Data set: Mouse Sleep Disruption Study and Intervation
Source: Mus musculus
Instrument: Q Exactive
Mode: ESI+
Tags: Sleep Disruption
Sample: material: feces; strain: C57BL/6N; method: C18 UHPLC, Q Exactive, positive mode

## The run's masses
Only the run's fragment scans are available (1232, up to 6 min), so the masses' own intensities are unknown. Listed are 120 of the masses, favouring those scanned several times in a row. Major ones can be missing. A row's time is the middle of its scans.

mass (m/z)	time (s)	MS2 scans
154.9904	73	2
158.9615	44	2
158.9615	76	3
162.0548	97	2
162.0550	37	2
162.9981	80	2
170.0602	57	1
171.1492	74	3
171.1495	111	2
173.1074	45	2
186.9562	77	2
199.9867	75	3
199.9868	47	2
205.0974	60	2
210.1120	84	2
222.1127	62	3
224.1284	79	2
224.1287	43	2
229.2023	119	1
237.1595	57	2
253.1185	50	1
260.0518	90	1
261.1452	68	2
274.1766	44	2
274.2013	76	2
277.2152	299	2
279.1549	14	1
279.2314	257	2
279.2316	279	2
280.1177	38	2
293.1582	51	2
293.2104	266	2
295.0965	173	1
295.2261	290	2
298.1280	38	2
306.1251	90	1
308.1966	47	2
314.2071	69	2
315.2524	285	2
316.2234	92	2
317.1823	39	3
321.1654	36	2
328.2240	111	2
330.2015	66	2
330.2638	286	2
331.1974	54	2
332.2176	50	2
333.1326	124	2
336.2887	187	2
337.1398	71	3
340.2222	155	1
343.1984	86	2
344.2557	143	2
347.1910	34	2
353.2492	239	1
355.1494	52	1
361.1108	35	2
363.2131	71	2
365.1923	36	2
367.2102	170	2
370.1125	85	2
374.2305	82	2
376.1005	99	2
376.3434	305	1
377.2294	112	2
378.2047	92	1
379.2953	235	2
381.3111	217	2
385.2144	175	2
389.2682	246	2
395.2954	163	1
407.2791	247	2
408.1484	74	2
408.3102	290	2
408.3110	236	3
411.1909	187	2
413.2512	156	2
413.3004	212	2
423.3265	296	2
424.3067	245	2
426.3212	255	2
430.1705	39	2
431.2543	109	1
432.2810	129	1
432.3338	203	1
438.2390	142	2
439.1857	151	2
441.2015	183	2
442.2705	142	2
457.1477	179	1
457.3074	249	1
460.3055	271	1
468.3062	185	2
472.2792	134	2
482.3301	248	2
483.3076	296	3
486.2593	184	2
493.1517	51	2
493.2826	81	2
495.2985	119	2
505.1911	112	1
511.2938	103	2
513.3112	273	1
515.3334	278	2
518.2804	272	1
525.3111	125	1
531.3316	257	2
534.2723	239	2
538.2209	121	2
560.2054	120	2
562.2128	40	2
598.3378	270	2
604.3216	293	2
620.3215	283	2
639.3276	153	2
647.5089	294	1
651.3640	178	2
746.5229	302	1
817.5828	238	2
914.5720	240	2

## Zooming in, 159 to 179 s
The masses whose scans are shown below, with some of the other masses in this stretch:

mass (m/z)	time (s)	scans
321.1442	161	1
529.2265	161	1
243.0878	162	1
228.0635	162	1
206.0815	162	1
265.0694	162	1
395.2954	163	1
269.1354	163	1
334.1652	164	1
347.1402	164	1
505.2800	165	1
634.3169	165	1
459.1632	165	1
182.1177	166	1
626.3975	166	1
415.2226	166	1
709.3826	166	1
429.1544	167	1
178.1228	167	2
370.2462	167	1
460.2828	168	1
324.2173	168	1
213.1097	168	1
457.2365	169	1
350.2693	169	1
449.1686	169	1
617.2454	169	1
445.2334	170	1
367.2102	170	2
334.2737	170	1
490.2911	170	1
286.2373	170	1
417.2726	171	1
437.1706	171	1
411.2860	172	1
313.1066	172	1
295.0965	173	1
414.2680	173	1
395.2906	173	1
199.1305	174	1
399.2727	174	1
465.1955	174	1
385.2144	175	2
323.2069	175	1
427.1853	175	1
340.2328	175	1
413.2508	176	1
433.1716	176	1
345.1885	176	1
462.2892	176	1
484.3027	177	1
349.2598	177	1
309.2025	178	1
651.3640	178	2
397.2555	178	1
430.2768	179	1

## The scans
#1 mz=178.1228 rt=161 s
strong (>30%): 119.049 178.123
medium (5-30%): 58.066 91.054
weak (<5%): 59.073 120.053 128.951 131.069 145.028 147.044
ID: The ion is C11H16NO+. A better scan would help confirm this.
Possible structures for C11H16NO [M]+ (probability):
  (2-formylphenyl)methyl-trimethylazanium, C[N+](C)(C)Cc1ccccc1C=O (0.14)
  trimethyl(phenacyl)azanium, C[N+](C)(C)CC(=O)c1ccccc1 (0.08)
  (3-formylphenyl)methyl-trimethylazanium, C[N+](C)(C)Cc1cccc(C=O)c1 (0.05)
  not listed (0.73)
Fragment ions:
  m/z 178.123 precursor
  m/z 119.049 C8H7O+ (C3H9N lost)
  m/z 91.054 C7H7+ (C4H9NO lost)
  m/z 58.066 C3H8N+

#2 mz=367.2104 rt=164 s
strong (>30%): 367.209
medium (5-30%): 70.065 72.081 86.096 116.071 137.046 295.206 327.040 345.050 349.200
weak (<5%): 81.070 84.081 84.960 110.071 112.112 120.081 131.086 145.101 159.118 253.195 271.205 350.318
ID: Losses from the precursor: H2O to 349.200. Small ions: 159.118 C12H15+, 145.101 C11H13+, 131.086 C10H11+, 120.081 C8H10N+, 116.071 C5H10NO2+, 112.112 C7H14N+, 86.096 C5H12N+, 84.081 C5H10N+, 81.070 C6H9+, 72.081 C4H10N+, 70.065 C4H8N+.

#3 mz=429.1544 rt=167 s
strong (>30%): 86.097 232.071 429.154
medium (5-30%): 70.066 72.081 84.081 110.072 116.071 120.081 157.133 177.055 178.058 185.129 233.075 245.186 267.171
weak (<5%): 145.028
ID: Small ions: 120.081 C8H10N+, 116.071 C5H10NO2+, 86.097 C5H12N+, 84.081 C5H10N+, 72.081 C4H10N+, 70.066 C4H8N+.

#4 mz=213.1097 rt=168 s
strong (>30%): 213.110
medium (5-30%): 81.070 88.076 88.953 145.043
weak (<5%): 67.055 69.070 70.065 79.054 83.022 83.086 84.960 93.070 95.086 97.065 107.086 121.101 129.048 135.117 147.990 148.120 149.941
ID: Small ions: 88.076 C4H10NO+, 83.086 C6H11+, 70.065 C4H8N+, 69.070 C5H9+.

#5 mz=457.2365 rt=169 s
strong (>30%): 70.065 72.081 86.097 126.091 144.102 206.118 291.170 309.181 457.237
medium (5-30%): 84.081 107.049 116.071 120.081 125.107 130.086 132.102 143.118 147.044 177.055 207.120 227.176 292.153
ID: Ion formula probably C25H33N2O6+.
Possible structures for C25H32N2O6 [M+H]+ (probability):
  O=C(O)CCCN(CCCNC(=O)CCc1ccc(O)cc1)C(=O)CCc1ccc(O)cc1 (in silico) (0.12)
  not listed (0.88)
Fragment ions:
  m/z 457.237 precursor
  m/z 309.181 C16H25N2O4+
  m/z 292.153 C16H22NO4+
  m/z 291.170 C16H23N2O3+
  m/z 227.176 C12H23N2O2+
  m/z 206.118 C12H16NO2+
  m/z 177.055 C10H9O3+
  m/z 147.044 C9H7O2+
  m/z 144.102 C7H14NO2+
  m/z 143.118 C7H15N2O+
  m/z 132.102 C6H14NO2+
  m/z 130.086 C6H12NO2+
  m/z 126.091 C7H12NO+
  m/z 125.107 C7H13N2+
  m/z 120.081 C8H10N+
  m/z 116.071 C5H10NO2+
  m/z 107.049 C7H7O+
  m/z 86.097 C5H12N+
  m/z 84.081 C5H10N+
  m/z 72.081 C4H10N+
  m/z 70.065 C4H8N+

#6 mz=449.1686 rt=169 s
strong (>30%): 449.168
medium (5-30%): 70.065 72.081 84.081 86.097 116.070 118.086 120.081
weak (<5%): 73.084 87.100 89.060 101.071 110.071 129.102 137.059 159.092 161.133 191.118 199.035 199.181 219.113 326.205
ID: Small ions: 161.133 C12H17+, 159.092 C10H11N2+, 120.081 C8H10N+, 118.086 C5H12NO2+, 116.070 C5H10NO2+, 101.071 C4H9N2O+, 89.060 C4H9O2+, 86.097 C5H12N+, 84.081 C5H10N+, 72.081 C4H10N+, 70.065 C4H8N+.

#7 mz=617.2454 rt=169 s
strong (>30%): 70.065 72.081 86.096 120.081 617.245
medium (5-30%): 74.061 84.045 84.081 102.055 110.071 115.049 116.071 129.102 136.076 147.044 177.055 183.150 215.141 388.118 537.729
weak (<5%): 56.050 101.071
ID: Small ions: 136.076 C8H10NO+, 120.081 C8H10N+, 116.071 C5H10NO2+, 115.049 C4H7N2O2+, 102.055 C4H8NO2+, 86.096 C5H12N+, 84.081 C5H10N+, 84.045 C4H6NO+, 74.061 C3H8NO+, 72.081 C4H10N+, 70.065 C4H8N+.

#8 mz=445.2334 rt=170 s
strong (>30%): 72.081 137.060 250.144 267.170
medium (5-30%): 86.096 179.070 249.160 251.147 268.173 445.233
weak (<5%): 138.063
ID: [M+H]+ of C24H32N2O6; best candidate, uncertain: JBIR-94, COc1cc(CCC(=O)NCCCCNC(=O)CCc2ccc(O)c(OC)c2)ccc1O. Likely class: Phenols.
Possible structures for C24H32N2O6 [M+H]+ (probability):
  JBIR-94, COc1cc(CCC(=O)NCCCCNC(=O)CCc2ccc(O)c(OC)c2)ccc1O (0.70)
  not listed (0.30)
Fragment ions:
  m/z 445.233 precursor
  m/z 267.170 C14H23N2O3+
  m/z 250.144 C14H20NO3+
  m/z 249.160 C14H21N2O2+
  m/z 179.070 C10H11O3+
  m/z 137.060 C8H9O2+
  m/z 86.096 C5H12N+
  m/z 72.081 C4H10N+

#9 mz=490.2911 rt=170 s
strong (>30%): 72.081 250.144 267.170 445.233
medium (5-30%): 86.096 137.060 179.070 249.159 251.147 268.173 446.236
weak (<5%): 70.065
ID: Ion formula probably C26H40N3O6+.
Fragment ions:
  m/z 445.233 C24H33N2O6+ (C2H7N lost)
  m/z 267.170 C14H23N2O3+
  m/z 250.144 C14H20NO3+
  m/z 249.159 C14H21N2O2+
  m/z 179.070 C10H11O3+
  m/z 137.060 C8H9O2+
  m/z 86.096 C5H12N+
  m/z 72.081 C4H10N+
  m/z 70.065 C4H8N+

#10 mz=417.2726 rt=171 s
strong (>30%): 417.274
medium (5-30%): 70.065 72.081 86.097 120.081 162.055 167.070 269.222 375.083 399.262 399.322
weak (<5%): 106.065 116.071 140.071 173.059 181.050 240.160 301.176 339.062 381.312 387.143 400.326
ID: Ion formula probably C22H38N2NaO4+. This ion alone may not settle the call.
Fragment ions:
  m/z 417.274 precursor
  m/z 399.262 C22H36N2NaO3+ (H2O lost)
  m/z 301.176 C17H26NaO3+
  m/z 240.160 C13H22NO3+
  m/z 181.050 C9H9O4+
  m/z 173.059 C11H9O2+
  m/z 167.070 C9H11O3+
  m/z 162.055 C9H8NO2+
  m/z 140.071 C7H10NO2+
  m/z 120.081 C8H10N+
  m/z 116.071 C5H10NO2+
  m/z 106.065 C7H8N+
  m/z 86.097 C5H12N+
  m/z 72.081 C4H10N+
  m/z 70.065 C4H8N+

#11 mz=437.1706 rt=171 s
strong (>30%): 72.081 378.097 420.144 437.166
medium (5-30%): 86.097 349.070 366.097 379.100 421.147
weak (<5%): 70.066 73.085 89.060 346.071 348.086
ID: Losses from the precursor: NH3 to 420.144, C3H9N to 378.097. Small ions: 86.097 C5H12N+, 72.081 C4H10N+. Candidate ion formulas, none certain: C22H26N2NaO6+ 0.10.

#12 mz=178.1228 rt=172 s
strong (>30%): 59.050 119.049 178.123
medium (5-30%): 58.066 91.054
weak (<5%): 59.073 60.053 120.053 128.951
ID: [M]+ of C11H16NO, probably trimethyl(phenacyl)azanium, C[N+](C)(C)CC(=O)c1ccccc1.
Possible structures for C11H16NO [M]+ (probability):
  trimethyl(phenacyl)azanium, C[N+](C)(C)CC(=O)c1ccccc1 (0.73)
  not listed (0.27)
Fragment ions:
  m/z 178.123 precursor
  m/z 119.049 C8H7O+ from *CC(=O)c1ccccc1
  m/z 91.054 C7H7+ (C4H9NO lost)
  m/z 59.050 C3H7O+
  m/z 58.066 C3H8N+ dimethyliminium

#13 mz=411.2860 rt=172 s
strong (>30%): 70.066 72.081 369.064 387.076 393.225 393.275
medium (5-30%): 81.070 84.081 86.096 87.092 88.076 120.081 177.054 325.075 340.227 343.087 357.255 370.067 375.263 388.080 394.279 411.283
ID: Ion formula probably C22H39N2O5+. A better scan would help confirm this.
Fragment ions:
  m/z 411.283 precursor
  m/z 393.275 C22H37N2O4+ (H2O lost)
  m/z 375.263 C22H35N2O3+ (2 H2O lost)
  m/z 357.255 C22H33N2O2+ (3 H2O lost)
  m/z 340.227 C22H30NO2+
  m/z 177.054 C10H9O3+
  m/z 120.081 C8H10N+
  m/z 88.076 C4H10NO+
  m/z 87.092 C4H11N2+
  m/z 86.096 C5H12N+
  m/z 84.081 C5H10N+
  m/z 81.070 C6H9+
  m/z 72.081 C4H10N+
  m/z 70.066 C4H8N+

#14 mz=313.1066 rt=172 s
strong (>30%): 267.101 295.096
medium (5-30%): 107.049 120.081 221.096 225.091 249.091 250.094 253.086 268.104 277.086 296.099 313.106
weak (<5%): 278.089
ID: Likely formula C18H16O5 ([M+H]+, ion C18H17O5+).
Fragment ions:
  m/z 313.106 precursor
  m/z 295.096 C18H15O4+ (H2O lost)
  m/z 277.086 C18H13O3+ (2 H2O lost)
  m/z 267.101 C17H15O3+ (CH2O2 lost)
  m/z 253.086 C16H13O3+ (C2H4O2 lost)
  m/z 249.091 C17H13O2+ (CH2O2 + H2O lost)
  m/z 225.091 C15H13O2+ (C3H4O3 lost)
  m/z 221.096 C16H13O+ (C2H4O4 lost)
  m/z 107.049 C7H7O+

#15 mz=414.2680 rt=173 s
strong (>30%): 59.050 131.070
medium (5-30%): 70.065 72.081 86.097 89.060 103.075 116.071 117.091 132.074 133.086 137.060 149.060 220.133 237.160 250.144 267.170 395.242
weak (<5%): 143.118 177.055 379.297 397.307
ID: Ion formula probably C18H40NO9+. This spectrum alone may not be enough to confirm it.
Fragment ions:
  m/z 220.133 C13H18NO2+
  m/z 177.055 C10H9O3+
  m/z 149.060 C9H9O2+
  m/z 137.060 C8H9O2+
  m/z 133.086 C6H13O3+
  m/z 131.070 C6H11O3+
  m/z 117.091 C6H13O2+
  m/z 103.075 C5H11O2+
  m/z 89.060 C4H9O2+
  m/z 59.050 C3H7O+

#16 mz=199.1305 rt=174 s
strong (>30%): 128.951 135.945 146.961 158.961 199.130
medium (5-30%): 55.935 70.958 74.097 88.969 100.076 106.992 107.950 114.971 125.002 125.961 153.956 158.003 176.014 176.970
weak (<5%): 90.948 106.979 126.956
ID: Ion formula probably C9H20NaO3+. This ion alone may not settle the call. Much of the strong signal is not assigned to this ion.

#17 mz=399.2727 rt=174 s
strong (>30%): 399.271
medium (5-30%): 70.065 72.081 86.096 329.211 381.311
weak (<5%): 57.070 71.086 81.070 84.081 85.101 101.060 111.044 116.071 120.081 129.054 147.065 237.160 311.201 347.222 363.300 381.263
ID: Losses from the precursor: H2O to 381.263. Small ions: 120.081 C8H10N+, 116.071 C5H10NO2+, 86.096 C5H12N+, 85.101 C6H13+, 84.081 C5H10N+, 81.070 C6H9+, 72.081 C4H10N+, 71.086 C5H11+, 70.065 C4H8N+, 57.070 C4H9+.

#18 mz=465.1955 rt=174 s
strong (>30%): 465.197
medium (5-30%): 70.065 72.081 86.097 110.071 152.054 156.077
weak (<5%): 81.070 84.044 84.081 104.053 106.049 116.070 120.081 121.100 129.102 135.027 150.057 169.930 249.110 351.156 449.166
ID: Ion formula probably C21H29N4O8+. This spectrum alone may not be enough to confirm it.
Fragment ions:
  m/z 465.197 precursor
  m/z 449.166 C20H25N4O8+ (CH4 lost)
  m/z 351.156 C17H23N2O6+
  m/z 249.110 C12H15N3O3+•
  m/z 156.077 C6H10N3O2+
  m/z 129.102 C6H13N2O+
  m/z 121.100 C9H13+
  m/z 120.081 C8H10N+
  m/z 116.070 C5H10NO2+
  m/z 110.071 C5H8N3+
  m/z 86.097 C5H12N+
  m/z 84.081 C5H10N+
  m/z 84.044 C4H6NO+
  m/z 81.070 C6H9+
  m/z 72.081 C4H10N+
  m/z 70.065 C4H8N+

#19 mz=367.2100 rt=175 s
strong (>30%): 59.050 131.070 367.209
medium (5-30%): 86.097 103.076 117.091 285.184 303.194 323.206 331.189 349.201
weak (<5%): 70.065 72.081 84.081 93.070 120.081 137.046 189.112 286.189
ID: Ion formula probably C20H31O6+. This spectrum alone may not be enough to confirm it.
Fragment ions:
  m/z 367.209 precursor
  m/z 349.201 C20H29O5+ (H2O lost)
  m/z 331.189 C20H27O4+ (2 H2O lost)
  m/z 303.194 C19H27O3+ (CH2O2 + H2O lost)
  m/z 285.184 C19H25O2+
  m/z 189.112 C9H17O4+
  m/z 131.070 C6H11O3+
  m/z 117.091 C6H13O2+
  m/z 103.076 C5H11O2+
  m/z 59.050 C3H7O+

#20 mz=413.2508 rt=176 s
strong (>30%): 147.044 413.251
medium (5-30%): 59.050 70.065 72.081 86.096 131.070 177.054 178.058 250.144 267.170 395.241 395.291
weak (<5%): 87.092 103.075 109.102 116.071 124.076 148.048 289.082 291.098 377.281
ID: Losses from the precursor: H2O to 395.241. Small ions: 116.071 C5H10NO2+, 109.102 C8H13+, 87.092 C4H11N2+, 86.096 C5H12N+, 72.081 C4H10N+, 70.065 C4H8N+, 59.050 C3H7O+.

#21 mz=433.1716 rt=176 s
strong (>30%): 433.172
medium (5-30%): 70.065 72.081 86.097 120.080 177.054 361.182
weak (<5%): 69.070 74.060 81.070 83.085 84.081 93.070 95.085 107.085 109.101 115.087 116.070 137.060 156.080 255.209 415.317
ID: Ion formula probably C23H26N2NaO5+. A better scan would help confirm this.
Fragment ions:
  m/z 433.172 precursor
  m/z 177.054 C10H9O3+
  m/z 156.080 C11H10N+
  m/z 137.060 C8H9O2+
  m/z 120.080 C8H10N+
  m/z 116.070 C5H10NO2+
  m/z 115.087 C5H11N2O+
  m/z 109.101 C8H13+
  m/z 107.085 C8H11+
  m/z 95.085 C7H11+
  m/z 93.070 C7H9+
  m/z 86.097 C5H12N+
  m/z 84.081 C5H10N+
  m/z 83.085 C6H11+
  m/z 81.070 C6H9+
  m/z 74.060 C3H8NO+
  m/z 72.081 C4H10N+
  m/z 70.065 C4H8N+
  m/z 69.070 C5H9+

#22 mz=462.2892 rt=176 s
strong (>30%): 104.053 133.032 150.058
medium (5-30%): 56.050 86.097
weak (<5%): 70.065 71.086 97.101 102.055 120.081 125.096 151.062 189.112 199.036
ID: Ion formula probably C23H44NO6S+.
Fragment ions:
  m/z 189.112 C9H17O4+
  m/z 150.058 C5H12NO2S+
  m/z 133.032 C5H9O2S+
  m/z 125.096 C8H13O+
  m/z 104.053 C4H10NS+
  m/z 102.055 C4H8NO2+
  m/z 97.101 C7H13+
  m/z 86.097 C5H12N+
  m/z 70.065 C4H8N+
  m/z 56.050 C3H6N+

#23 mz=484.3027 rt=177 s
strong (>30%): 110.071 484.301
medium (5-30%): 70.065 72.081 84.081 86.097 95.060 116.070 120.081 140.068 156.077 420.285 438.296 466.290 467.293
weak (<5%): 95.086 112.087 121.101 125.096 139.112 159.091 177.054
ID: Ion formula probably C24H42N3O7+. A better scan would help confirm this.
Fragment ions:
  m/z 484.301 precursor
  m/z 466.290 C24H40N3O6+ (H2O lost)
  m/z 438.296 C23H40N3O5+ (CH2O2 lost)
  m/z 420.285 C23H38N3O4+ (CH2O2 + H2O lost)
  m/z 177.054 C10H9O3+
  m/z 159.091 C10H11N2+
  m/z 156.077 C6H10N3O2+
  m/z 139.112 C9H15O+
  m/z 125.096 C8H13O+
  m/z 121.101 C9H13+
  m/z 120.081 C8H10N+
  m/z 116.070 C5H10NO2+
  m/z 112.087 C5H10N3+
  m/z 110.071 C5H8N3+
  m/z 95.086 C7H11+
  m/z 95.060 C5H7N2+
  m/z 86.097 C5H12N+
  m/z 84.081 C5H10N+
  m/z 72.081 C4H10N+
  m/z 70.065 C4H8N+

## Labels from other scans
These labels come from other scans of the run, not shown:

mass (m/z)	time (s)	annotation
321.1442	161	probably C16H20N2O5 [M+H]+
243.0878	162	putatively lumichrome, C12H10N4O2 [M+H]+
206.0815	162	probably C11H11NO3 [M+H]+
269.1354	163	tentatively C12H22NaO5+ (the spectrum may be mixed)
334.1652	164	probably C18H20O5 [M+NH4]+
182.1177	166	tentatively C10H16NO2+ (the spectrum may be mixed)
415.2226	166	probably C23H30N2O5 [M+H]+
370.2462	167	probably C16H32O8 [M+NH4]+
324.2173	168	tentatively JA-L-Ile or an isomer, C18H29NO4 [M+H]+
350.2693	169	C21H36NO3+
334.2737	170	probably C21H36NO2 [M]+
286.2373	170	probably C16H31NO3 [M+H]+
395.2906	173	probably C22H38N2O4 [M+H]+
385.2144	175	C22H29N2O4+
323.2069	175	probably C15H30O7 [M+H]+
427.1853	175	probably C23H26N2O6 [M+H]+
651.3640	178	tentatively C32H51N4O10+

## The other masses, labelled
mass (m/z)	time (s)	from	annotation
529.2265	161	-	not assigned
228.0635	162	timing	probably [M+Na]+ of the molecule that gives 206.0815 (C11H11NO3)
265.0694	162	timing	probably [M+Na]+ of the molecule that gives 243.0878 (putatively lumichrome)
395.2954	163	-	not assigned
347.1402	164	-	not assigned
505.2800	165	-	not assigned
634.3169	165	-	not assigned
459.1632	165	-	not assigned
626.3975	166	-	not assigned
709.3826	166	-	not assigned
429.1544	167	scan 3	not assigned
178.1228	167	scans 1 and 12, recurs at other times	likely trimethyl(phenacyl)azanium, C11H16NO [M]+ (perhaps background, or a peak's tail)
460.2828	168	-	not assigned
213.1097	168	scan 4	not assigned
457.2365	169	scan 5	tentatively C25H33N2O6+
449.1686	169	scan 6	not assigned
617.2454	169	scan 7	not assigned
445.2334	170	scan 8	tentatively JBIR-94, C24H32N2O6 [M+H]+
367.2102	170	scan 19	tentatively C20H31O6+
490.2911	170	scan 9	tentatively C26H40N3O6+
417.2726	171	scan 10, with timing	probably [M+Na]+ of the molecule that gives 395.2906 (C22H38N2O4)
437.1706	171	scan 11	not assigned
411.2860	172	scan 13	tentatively C22H39N2O5+
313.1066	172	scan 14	probably C18H16O5 [M+H]+
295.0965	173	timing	probably [M+H-H2O]+ of the molecule that gives 313.1066 (C18H16O5)
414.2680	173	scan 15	tentatively C18H40NO9+
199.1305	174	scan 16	tentatively C9H20NaO3+ (the spectrum may be mixed)
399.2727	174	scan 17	not assigned
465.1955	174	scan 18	tentatively C21H29N4O8+
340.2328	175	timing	probably [M+NH4]+ of the molecule that gives 323.2069 (C15H30O7)
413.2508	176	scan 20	not assigned
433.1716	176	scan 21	tentatively C23H26N2NaO5+
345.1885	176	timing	probably [M+Na]+ of the molecule that gives 323.2069 (C15H30O7)
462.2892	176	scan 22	tentatively C23H44NO6S+
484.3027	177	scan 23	tentatively C24H42N3O7+
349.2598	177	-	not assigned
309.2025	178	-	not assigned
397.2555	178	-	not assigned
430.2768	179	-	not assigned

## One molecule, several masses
- At 162 s, 2 masses probably come from one molecule, putatively lumichrome (C12H10N4O2): 243.0878 [M+H]+ and 265.0694 [M+Na]+.
- At 162 s, 2 masses probably come from one molecule, C11H11NO3: 206.0815 [M+H]+ and 228.0635 [M+Na]+.
- At 172 s, 2 masses probably come from one molecule, C18H16O5: 313.1066 [M+H]+ and 295.0965 [M+H-H2O]+.
- At 173 s, 2 masses probably come from one molecule, C22H38N2O4: 395.2906 [M+H]+ and 417.2726 [M+Na]+.
- At 175 s, 3 masses probably come from one molecule, C15H30O7: 323.2069 [M+H]+, 345.1885 [M+Na]+ and 340.2328 [M+NH4]+.